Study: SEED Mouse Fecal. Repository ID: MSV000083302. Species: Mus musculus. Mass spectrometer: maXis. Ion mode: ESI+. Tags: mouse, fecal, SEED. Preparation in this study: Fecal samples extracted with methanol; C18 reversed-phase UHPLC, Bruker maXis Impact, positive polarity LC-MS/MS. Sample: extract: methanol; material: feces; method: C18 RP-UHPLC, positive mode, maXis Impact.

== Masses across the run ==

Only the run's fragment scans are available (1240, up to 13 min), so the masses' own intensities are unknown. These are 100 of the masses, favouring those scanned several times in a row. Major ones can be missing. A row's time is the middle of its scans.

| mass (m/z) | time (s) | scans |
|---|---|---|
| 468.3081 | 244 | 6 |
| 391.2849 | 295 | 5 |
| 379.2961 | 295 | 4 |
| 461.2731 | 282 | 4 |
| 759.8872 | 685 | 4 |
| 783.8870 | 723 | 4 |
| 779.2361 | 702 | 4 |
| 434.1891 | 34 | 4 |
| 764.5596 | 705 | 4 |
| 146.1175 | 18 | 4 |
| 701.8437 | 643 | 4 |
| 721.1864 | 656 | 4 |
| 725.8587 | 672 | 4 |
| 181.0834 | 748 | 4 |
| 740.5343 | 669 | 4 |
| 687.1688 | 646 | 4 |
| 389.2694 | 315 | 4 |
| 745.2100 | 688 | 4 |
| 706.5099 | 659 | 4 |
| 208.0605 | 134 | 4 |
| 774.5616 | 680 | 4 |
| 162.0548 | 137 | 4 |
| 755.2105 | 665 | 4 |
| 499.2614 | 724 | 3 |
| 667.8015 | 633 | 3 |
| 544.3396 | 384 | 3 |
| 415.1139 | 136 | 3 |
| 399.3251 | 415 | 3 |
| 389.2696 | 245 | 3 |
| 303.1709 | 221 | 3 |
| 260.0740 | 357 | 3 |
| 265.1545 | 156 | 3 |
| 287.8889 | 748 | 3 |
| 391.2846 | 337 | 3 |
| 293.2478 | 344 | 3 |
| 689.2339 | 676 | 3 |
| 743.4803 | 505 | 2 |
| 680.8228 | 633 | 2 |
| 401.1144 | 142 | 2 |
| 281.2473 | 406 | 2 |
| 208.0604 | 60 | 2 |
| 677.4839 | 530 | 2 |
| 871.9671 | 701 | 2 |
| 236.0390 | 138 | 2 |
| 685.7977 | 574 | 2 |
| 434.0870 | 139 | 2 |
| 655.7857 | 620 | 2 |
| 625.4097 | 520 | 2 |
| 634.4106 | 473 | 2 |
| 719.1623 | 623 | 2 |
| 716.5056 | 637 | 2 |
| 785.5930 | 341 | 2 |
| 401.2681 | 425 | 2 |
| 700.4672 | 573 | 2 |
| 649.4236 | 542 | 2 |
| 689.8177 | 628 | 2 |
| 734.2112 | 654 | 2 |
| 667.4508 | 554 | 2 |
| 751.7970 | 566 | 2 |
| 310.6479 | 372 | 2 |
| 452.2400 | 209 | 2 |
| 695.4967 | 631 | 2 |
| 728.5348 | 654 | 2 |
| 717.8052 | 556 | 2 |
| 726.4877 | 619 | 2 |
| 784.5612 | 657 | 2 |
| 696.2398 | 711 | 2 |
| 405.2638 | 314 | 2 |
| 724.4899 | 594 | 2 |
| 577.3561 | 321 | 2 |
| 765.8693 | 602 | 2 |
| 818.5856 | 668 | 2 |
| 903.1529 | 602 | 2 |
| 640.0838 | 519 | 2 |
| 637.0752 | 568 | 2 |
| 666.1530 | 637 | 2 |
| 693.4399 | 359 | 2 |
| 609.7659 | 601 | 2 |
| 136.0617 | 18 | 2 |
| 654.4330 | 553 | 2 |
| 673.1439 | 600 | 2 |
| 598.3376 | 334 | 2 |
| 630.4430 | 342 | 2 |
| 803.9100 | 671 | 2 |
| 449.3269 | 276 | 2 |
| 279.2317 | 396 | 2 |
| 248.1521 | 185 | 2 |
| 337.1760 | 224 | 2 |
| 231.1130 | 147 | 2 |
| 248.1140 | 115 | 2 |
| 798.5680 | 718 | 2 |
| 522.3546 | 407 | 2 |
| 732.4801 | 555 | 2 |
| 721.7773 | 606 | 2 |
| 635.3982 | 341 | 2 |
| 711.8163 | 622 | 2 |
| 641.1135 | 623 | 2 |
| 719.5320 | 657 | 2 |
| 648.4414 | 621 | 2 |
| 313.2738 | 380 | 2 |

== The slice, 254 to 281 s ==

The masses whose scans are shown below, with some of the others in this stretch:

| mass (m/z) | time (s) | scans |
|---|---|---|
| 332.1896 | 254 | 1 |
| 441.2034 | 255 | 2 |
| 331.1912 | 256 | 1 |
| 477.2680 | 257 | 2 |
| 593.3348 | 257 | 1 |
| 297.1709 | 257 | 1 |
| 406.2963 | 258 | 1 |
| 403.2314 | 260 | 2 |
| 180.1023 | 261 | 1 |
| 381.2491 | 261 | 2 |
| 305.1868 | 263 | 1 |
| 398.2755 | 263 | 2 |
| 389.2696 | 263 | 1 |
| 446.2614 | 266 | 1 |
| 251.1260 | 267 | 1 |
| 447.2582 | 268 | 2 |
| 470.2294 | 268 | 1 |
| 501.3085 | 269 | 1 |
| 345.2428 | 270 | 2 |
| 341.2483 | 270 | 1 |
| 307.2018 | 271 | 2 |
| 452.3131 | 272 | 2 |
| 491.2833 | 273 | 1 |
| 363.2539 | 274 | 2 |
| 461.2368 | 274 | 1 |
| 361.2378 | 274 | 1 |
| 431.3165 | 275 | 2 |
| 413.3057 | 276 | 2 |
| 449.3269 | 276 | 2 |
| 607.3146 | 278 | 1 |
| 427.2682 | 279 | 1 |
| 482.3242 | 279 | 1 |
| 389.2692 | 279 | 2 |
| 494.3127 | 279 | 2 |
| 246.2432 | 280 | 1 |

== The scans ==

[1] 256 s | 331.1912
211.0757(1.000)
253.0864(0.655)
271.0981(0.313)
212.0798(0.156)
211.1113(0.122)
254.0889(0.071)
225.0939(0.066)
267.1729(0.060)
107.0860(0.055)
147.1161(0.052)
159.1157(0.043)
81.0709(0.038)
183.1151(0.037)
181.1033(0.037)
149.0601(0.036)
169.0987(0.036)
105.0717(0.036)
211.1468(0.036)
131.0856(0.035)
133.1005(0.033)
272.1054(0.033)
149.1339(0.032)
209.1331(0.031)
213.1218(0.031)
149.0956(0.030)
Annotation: Best ion formula, uncertain: C20H27O4+. A better scan would help confirm this. Some main peaks are unassigned, so the spectrum may be mixed.

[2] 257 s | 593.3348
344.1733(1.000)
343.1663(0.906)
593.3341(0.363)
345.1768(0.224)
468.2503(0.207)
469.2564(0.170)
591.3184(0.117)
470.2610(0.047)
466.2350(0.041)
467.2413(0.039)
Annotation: Likely formula C33H44N4O6 ([M+H]+, ion C33H45N4O6+). Confidence 0.73. Likely class: Tetrapyrroles and derivatives.
Chance of each structure for C33H44N4O6 [M+H]+:
CCC1=C(C)C(Cc2[nH]c(C=C3N=C(CC4NC(=O)C(C)C4CC)C(C)=C3CCC(=O)O)c(CCC(=O)O)c2C)NC1=O (in silico): 0.16
not listed: 0.84
Annotated peaks:
m/z 343.1663 C19H23N2O4+
m/z 344.1733 C19H24N2O4+•
m/z 468.2503 C26H34N3O5+
m/z 593.3341 C33H45N4O6+ (precursor)

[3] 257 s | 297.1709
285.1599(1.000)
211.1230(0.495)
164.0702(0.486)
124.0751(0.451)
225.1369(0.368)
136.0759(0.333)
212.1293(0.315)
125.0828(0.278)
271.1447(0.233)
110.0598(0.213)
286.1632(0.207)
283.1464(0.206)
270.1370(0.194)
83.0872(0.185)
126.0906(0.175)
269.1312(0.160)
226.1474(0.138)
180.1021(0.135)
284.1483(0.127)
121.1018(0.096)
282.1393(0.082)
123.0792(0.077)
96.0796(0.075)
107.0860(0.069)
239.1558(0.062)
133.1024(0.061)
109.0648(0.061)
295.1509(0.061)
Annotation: Fragments with one fitting formula: 136.0759 C8H10NO+, 121.1018 C9H13+, 109.0648 C7H9O+, 107.0860 C8H11+. Commonly read as 136.0759 (tyrosine immonium), though other structures fit. No formula scored well. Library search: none.

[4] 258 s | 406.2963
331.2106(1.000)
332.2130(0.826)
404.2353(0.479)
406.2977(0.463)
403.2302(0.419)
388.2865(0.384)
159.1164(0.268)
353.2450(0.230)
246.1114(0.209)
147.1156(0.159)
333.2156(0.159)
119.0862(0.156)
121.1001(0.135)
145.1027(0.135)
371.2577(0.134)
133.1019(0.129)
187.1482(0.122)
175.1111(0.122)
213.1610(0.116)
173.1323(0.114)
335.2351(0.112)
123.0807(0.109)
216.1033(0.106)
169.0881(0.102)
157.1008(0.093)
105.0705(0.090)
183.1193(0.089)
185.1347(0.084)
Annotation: The ion is C24H40NO4+. A better scan would help confirm this. Some main peaks are unassigned, so the spectrum may be mixed.

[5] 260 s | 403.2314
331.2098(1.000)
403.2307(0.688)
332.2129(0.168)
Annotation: Likely formula C18H36O8 ([M+Na]+, ion C18H36NaO8+). Confidence 0.85.
Annotated peaks:
m/z 331.2098 C15H32NaO6+ (loss of C3H4O2)
m/z 403.2307 C18H36NaO8+ (precursor)

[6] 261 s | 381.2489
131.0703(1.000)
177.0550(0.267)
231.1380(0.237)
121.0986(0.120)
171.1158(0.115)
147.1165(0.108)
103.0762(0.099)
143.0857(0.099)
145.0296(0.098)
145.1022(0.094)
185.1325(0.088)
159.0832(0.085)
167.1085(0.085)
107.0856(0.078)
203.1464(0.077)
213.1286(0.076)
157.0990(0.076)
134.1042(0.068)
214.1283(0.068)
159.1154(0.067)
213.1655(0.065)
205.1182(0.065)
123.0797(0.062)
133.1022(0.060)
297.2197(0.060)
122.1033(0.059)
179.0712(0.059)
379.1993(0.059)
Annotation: Elutes with scan 5, and the two masses fit one molecule, C18H36O8, as [M+Na]+ there and [M+H]+ here. That would make the ion C18H37O8+.
Annotated peaks:
m/z 103.0762 C5H11O2+
m/z 107.0856 C8H11+
m/z 123.0797 C8H11O+
m/z 131.0703 C6H11O3+
m/z 133.1022 C10H13+
m/z 143.0857 C11H11+
m/z 147.1165 C11H15+
m/z 177.0550 C10H9O3+
m/z 179.0712 C10H11O3+
m/z 185.1325 C14H17+

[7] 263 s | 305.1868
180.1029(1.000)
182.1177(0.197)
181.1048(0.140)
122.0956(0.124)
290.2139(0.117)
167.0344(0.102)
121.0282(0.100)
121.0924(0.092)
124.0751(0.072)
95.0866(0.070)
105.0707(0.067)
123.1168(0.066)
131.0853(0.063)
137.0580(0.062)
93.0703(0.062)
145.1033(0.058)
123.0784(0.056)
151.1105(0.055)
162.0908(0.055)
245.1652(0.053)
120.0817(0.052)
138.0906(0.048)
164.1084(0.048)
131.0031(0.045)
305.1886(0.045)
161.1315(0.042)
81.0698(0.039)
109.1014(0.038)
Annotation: Fragments with one fitting formula: 131.0853 C10H11+, 123.1168 C9H15+, 122.0956 C8H12N+, 93.0703 C7H9+. No formula scored well. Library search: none.

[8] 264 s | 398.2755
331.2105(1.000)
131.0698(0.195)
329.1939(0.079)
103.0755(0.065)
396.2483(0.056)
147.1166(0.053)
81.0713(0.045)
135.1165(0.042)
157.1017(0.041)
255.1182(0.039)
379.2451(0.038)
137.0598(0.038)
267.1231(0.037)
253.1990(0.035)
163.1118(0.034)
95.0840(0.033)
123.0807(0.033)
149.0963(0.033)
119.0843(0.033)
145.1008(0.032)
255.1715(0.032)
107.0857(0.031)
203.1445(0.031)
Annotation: Comes out with scan 5, and the two masses fit one molecule, C18H36O8, as [M+Na]+ there and [M+NH4]+ here. That would make the ion C18H40NO8+.
Annotated peaks:
m/z 103.0755 C5H11O2+
m/z 131.0698 C6H11O3+
m/z 135.1165 C10H15+
m/z 147.1166 C11H15+
m/z 157.1017 C12H13+
m/z 331.2105 C17H31O6+

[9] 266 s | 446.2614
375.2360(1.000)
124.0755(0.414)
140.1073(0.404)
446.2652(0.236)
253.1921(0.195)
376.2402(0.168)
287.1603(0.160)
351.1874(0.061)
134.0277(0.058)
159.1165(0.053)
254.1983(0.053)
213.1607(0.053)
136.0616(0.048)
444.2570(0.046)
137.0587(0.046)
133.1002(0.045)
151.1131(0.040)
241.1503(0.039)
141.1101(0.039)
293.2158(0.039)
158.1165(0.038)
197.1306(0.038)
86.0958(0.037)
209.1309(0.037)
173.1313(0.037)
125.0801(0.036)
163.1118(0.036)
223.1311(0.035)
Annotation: Fragments with one fitting formula: 159.1165 C12H15+, 140.1073 C8H14NO+. No formula scored well. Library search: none.

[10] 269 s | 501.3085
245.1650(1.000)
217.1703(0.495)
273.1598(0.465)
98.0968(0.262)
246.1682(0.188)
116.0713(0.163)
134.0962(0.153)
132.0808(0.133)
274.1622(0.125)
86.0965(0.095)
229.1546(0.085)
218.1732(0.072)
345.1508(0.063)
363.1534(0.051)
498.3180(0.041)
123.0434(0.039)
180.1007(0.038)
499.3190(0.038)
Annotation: Fragments with one fitting formula: 134.0962 C9H12N+, 132.0808 C9H10N+, 116.0713 C5H10NO2+, 98.0968 C6H12N+, 86.0965 C5H12N+. No formula scored well. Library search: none.

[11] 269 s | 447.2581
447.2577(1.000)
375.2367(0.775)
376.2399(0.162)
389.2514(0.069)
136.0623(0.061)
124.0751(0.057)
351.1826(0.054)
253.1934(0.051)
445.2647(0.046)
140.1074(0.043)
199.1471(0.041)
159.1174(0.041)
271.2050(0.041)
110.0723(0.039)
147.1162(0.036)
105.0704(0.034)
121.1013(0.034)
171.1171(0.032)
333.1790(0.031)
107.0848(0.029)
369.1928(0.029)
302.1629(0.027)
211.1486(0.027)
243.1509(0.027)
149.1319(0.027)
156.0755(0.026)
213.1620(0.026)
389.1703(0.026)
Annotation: Fragments with one fitting formula: 159.1174 C12H15+, 140.1074 C8H14NO+. No formula scored well. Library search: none.

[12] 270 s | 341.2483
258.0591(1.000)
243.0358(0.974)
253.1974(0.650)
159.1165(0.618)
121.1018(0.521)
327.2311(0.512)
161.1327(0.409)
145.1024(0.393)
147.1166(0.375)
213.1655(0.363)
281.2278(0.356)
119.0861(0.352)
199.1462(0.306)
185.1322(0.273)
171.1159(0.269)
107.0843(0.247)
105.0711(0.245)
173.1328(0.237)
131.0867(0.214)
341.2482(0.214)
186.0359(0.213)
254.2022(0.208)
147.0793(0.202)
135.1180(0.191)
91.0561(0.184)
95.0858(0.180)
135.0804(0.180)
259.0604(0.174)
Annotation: The ion is C23H33O2+.

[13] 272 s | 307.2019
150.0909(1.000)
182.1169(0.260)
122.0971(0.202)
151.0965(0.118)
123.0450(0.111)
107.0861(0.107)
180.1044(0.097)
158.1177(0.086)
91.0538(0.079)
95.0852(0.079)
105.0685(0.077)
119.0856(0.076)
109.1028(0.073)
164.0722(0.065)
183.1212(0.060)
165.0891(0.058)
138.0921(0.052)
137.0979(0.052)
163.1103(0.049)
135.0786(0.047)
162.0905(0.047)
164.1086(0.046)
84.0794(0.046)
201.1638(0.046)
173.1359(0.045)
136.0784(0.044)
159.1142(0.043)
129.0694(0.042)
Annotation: Best ion formula, uncertain: C17H27N2O3+. Confidence 0.56.
Annotated peaks:
m/z 91.0538 C7H7+
m/z 95.0852 C7H11+
m/z 107.0861 C8H11+
m/z 119.0856 C9H11+
m/z 122.0971 C8H12N+
m/z 123.0450 C7H7O2+
m/z 129.0694 C10H9+
m/z 138.0921 C8H12NO+
m/z 150.0909 C9H12NO+
m/z 158.1177 C8H16NO2+
m/z 162.0905 C10H12NO+
m/z 182.1169 C10H16NO2+
m/z 201.1638 C15H21+

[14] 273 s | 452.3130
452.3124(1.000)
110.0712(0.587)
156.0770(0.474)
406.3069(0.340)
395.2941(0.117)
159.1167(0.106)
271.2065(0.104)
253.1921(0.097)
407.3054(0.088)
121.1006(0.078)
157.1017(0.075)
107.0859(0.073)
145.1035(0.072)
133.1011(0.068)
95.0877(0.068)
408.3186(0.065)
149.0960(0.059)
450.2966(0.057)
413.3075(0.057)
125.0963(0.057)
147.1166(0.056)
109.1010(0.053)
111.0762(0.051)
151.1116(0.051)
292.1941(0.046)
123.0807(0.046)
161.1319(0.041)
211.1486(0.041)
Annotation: Likely formula C24H41N3O5 ([M+H]+, ion C24H42N3O5+). Confidence 0.76.
Chance of each structure for C24H41N3O5 [M+H]+:
O=C(O)CCCCCCCCCCCCCCCCC(=O)NC(Cc1cnc[nH]1)C(=O)O (in silico): 0.20
not listed: 0.80
Annotated peaks:
m/z 107.0859 C8H11+
m/z 109.1010 C8H13+
m/z 110.0712 C5H8N3+
m/z 121.1006 C9H13+
m/z 123.0807 C8H11O+
m/z 125.0963 C8H13O+
m/z 133.1011 C10H13+
m/z 147.1166 C11H15+
m/z 149.0960 C10H13O+
m/z 151.1116 C10H15O+
m/z 156.0770 C6H10N3O2+
m/z 157.1017 C12H13+
m/z 159.1167 C12H15+
m/z 161.1319 C12H17+
m/z 211.1486 C16H19+
m/z 253.1921 C14H25N2O2+
m/z 271.2065 C19H27O+
m/z 406.3069 C23H40N3O3+ (loss of CH2O2)
m/z 452.3124 C24H42N3O5+ (precursor)

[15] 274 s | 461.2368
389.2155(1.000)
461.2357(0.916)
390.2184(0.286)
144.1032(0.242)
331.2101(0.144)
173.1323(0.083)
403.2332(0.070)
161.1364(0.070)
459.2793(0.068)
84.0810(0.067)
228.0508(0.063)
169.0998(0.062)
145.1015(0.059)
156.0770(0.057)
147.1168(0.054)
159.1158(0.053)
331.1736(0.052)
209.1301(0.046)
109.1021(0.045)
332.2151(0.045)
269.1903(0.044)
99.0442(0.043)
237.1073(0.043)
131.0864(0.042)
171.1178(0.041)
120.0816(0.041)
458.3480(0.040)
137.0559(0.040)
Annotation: Fragments with one fitting formula: 173.1323 C13H17+, 147.1168 C11H15+, 145.1015 C11H13+, 84.0810 C5H10N+. No formula scored well. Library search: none.

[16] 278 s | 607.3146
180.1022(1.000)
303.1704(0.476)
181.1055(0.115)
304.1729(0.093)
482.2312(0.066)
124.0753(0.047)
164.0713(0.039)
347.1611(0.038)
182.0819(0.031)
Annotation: Likely formula C33H42N4O7 ([M+H]+, ion C33H43N4O7+). Confidence 0.89. Likely class: Tetrapyrroles and derivatives.
Annotated peaks:
m/z 124.0753 C7H10NO+
m/z 180.1022 C10H14NO2+
m/z 303.1704 C17H23N2O3+
m/z 482.2312 C31H32NO4+

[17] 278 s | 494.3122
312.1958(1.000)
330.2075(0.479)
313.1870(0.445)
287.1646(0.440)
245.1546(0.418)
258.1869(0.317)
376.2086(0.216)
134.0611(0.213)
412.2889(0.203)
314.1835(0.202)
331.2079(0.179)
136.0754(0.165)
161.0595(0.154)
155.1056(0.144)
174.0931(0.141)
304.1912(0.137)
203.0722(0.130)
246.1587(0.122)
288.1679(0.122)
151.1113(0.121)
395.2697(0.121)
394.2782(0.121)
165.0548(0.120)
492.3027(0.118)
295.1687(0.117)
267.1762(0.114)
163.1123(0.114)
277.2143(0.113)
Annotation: Best ion formula, uncertain: C27H44NO7+. A better scan would help confirm this.

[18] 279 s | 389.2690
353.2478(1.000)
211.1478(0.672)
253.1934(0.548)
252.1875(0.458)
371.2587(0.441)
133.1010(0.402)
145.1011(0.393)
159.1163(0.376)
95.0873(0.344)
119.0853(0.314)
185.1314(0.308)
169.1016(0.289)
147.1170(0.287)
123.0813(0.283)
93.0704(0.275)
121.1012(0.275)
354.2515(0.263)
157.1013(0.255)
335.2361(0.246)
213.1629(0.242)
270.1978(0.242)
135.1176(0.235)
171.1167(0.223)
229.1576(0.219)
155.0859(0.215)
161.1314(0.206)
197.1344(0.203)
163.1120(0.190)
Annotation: Likely formula C24H40O6 ([M+H-2H2O]+, ion C24H37O4+). Confidence 0.80. Likely class: Steroids and steroid derivatives.
Chance of each structure for C24H40O6 [M+H-2H2O]+:
CC(CCC(=O)O)C1C(O)CC2C3C(O)C(O)C4CC(O)CCC4(C)C3CCC21C (in silico): 0.19
not listed: 0.81
Annotated peaks:
m/z 93.0704 C7H9+
m/z 119.0853 C9H11+
m/z 121.1012 C9H13+
m/z 123.0813 C8H11O+
m/z 133.1010 C10H13+
m/z 135.1176 C10H15+
m/z 145.1011 C11H13+
m/z 147.1170 C11H15+
m/z 155.0859 C12H11+
m/z 157.1013 C12H13+
m/z 159.1163 C12H15+
m/z 163.1120 C11H15O+
m/z 169.1016 C13H13+
m/z 171.1167 C13H15+
m/z 211.1478 C16H19+
m/z 213.1629 C16H21+
m/z 229.1576 C16H21O+
m/z 252.1875 C19H24+•
m/z 270.1978 C19H26O+•
m/z 335.2361 C24H31O+ (loss of 3 H2O)
m/z 353.2478 C24H33O2+ (loss of 2 H2O)
m/z 371.2587 C24H35O3+ (loss of H2O)

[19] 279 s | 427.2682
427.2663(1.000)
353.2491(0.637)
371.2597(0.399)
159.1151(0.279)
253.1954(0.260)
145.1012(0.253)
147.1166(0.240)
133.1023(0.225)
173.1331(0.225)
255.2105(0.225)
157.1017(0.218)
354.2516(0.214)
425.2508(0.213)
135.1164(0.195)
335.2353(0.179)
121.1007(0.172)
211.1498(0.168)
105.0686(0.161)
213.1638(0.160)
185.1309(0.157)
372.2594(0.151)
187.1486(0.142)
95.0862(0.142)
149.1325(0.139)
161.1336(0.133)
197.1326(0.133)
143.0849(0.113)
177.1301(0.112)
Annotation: Fragments with one fitting formula: 173.1331 C13H17+, 157.1017 C12H13+, 149.1325 C11H17+, 147.1166 C11H15+, 145.1012 C11H13+, 143.0849 C11H11+, 135.1164 C10H15+, 121.1007 C9H13+, 95.0862 C7H11+. No formula scored well. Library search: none.

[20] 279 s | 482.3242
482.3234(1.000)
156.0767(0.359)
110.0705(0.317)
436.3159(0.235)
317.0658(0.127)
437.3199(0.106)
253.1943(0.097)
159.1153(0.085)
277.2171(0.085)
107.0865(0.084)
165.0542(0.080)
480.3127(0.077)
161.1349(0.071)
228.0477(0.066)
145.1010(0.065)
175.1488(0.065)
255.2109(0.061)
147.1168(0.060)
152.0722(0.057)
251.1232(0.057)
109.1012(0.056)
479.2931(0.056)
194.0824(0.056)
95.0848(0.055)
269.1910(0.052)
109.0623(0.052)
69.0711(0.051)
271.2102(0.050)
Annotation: Fragments with one fitting formula: 156.0767 C6H10N3O2+, 147.1168 C11H15+, 145.1010 C11H13+, 109.1012 C8H13+, 95.0848 C7H11+. No formula scored well. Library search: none.

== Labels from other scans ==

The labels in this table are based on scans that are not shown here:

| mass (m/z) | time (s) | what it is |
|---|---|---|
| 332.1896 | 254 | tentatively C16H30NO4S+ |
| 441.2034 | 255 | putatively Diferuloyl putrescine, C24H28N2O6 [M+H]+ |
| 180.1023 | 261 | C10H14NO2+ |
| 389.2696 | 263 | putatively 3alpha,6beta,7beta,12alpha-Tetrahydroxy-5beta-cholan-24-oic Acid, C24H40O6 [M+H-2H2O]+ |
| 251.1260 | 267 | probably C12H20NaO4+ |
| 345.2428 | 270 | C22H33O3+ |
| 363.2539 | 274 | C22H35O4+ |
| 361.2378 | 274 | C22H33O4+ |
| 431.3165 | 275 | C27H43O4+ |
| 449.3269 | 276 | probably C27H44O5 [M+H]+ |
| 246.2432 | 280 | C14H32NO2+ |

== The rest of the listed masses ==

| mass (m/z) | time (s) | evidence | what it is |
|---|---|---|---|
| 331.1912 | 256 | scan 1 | tentatively C20H27O4+ (the spectrum may be mixed) |
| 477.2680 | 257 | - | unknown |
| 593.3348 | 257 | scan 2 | probably C33H44N4O6 [M+H]+ |
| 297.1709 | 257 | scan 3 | unknown |
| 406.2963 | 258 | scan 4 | probably C24H40NO4+ (the spectrum may be mixed) |
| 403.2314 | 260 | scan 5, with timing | probably [M+Na]+ of the molecule that gives 381.2491 (C18H36O8) |
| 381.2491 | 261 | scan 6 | probably C18H36O8 [M+H]+ |
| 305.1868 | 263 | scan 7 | unknown |
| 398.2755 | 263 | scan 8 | tentatively C18H40NO8+ |
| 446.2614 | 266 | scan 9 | unknown |
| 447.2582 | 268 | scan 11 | unknown |
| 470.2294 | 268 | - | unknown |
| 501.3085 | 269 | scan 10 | unknown |
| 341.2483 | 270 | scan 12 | probably C23H33O2+ |
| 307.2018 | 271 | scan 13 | tentatively C17H27N2O3+ |
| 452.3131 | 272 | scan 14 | probably C24H41N3O5 [M+H]+ |
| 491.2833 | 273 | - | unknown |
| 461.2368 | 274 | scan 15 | unknown |
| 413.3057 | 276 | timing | probably [M+H-2H2O]+ of the molecule that gives 449.3269 (C27H44O5) |
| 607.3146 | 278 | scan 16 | probably C33H42N4O7 [M+H]+ |
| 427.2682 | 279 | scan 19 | unknown |
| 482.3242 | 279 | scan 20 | unknown |
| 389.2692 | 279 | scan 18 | probably C24H40O6 [M+H-2H2O]+ |
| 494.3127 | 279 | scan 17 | tentatively C27H44NO7+ |

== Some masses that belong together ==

- At 261 s, 2 masses probably come from one molecule, C18H36O8: 381.2491 [M+H]+ and 403.2314 [M+Na]+.
- At 276 s, 2 masses probably come from one molecule, C27H44O5: 449.3269 [M+H]+ and 413.3057 [M+H-2H2O]+.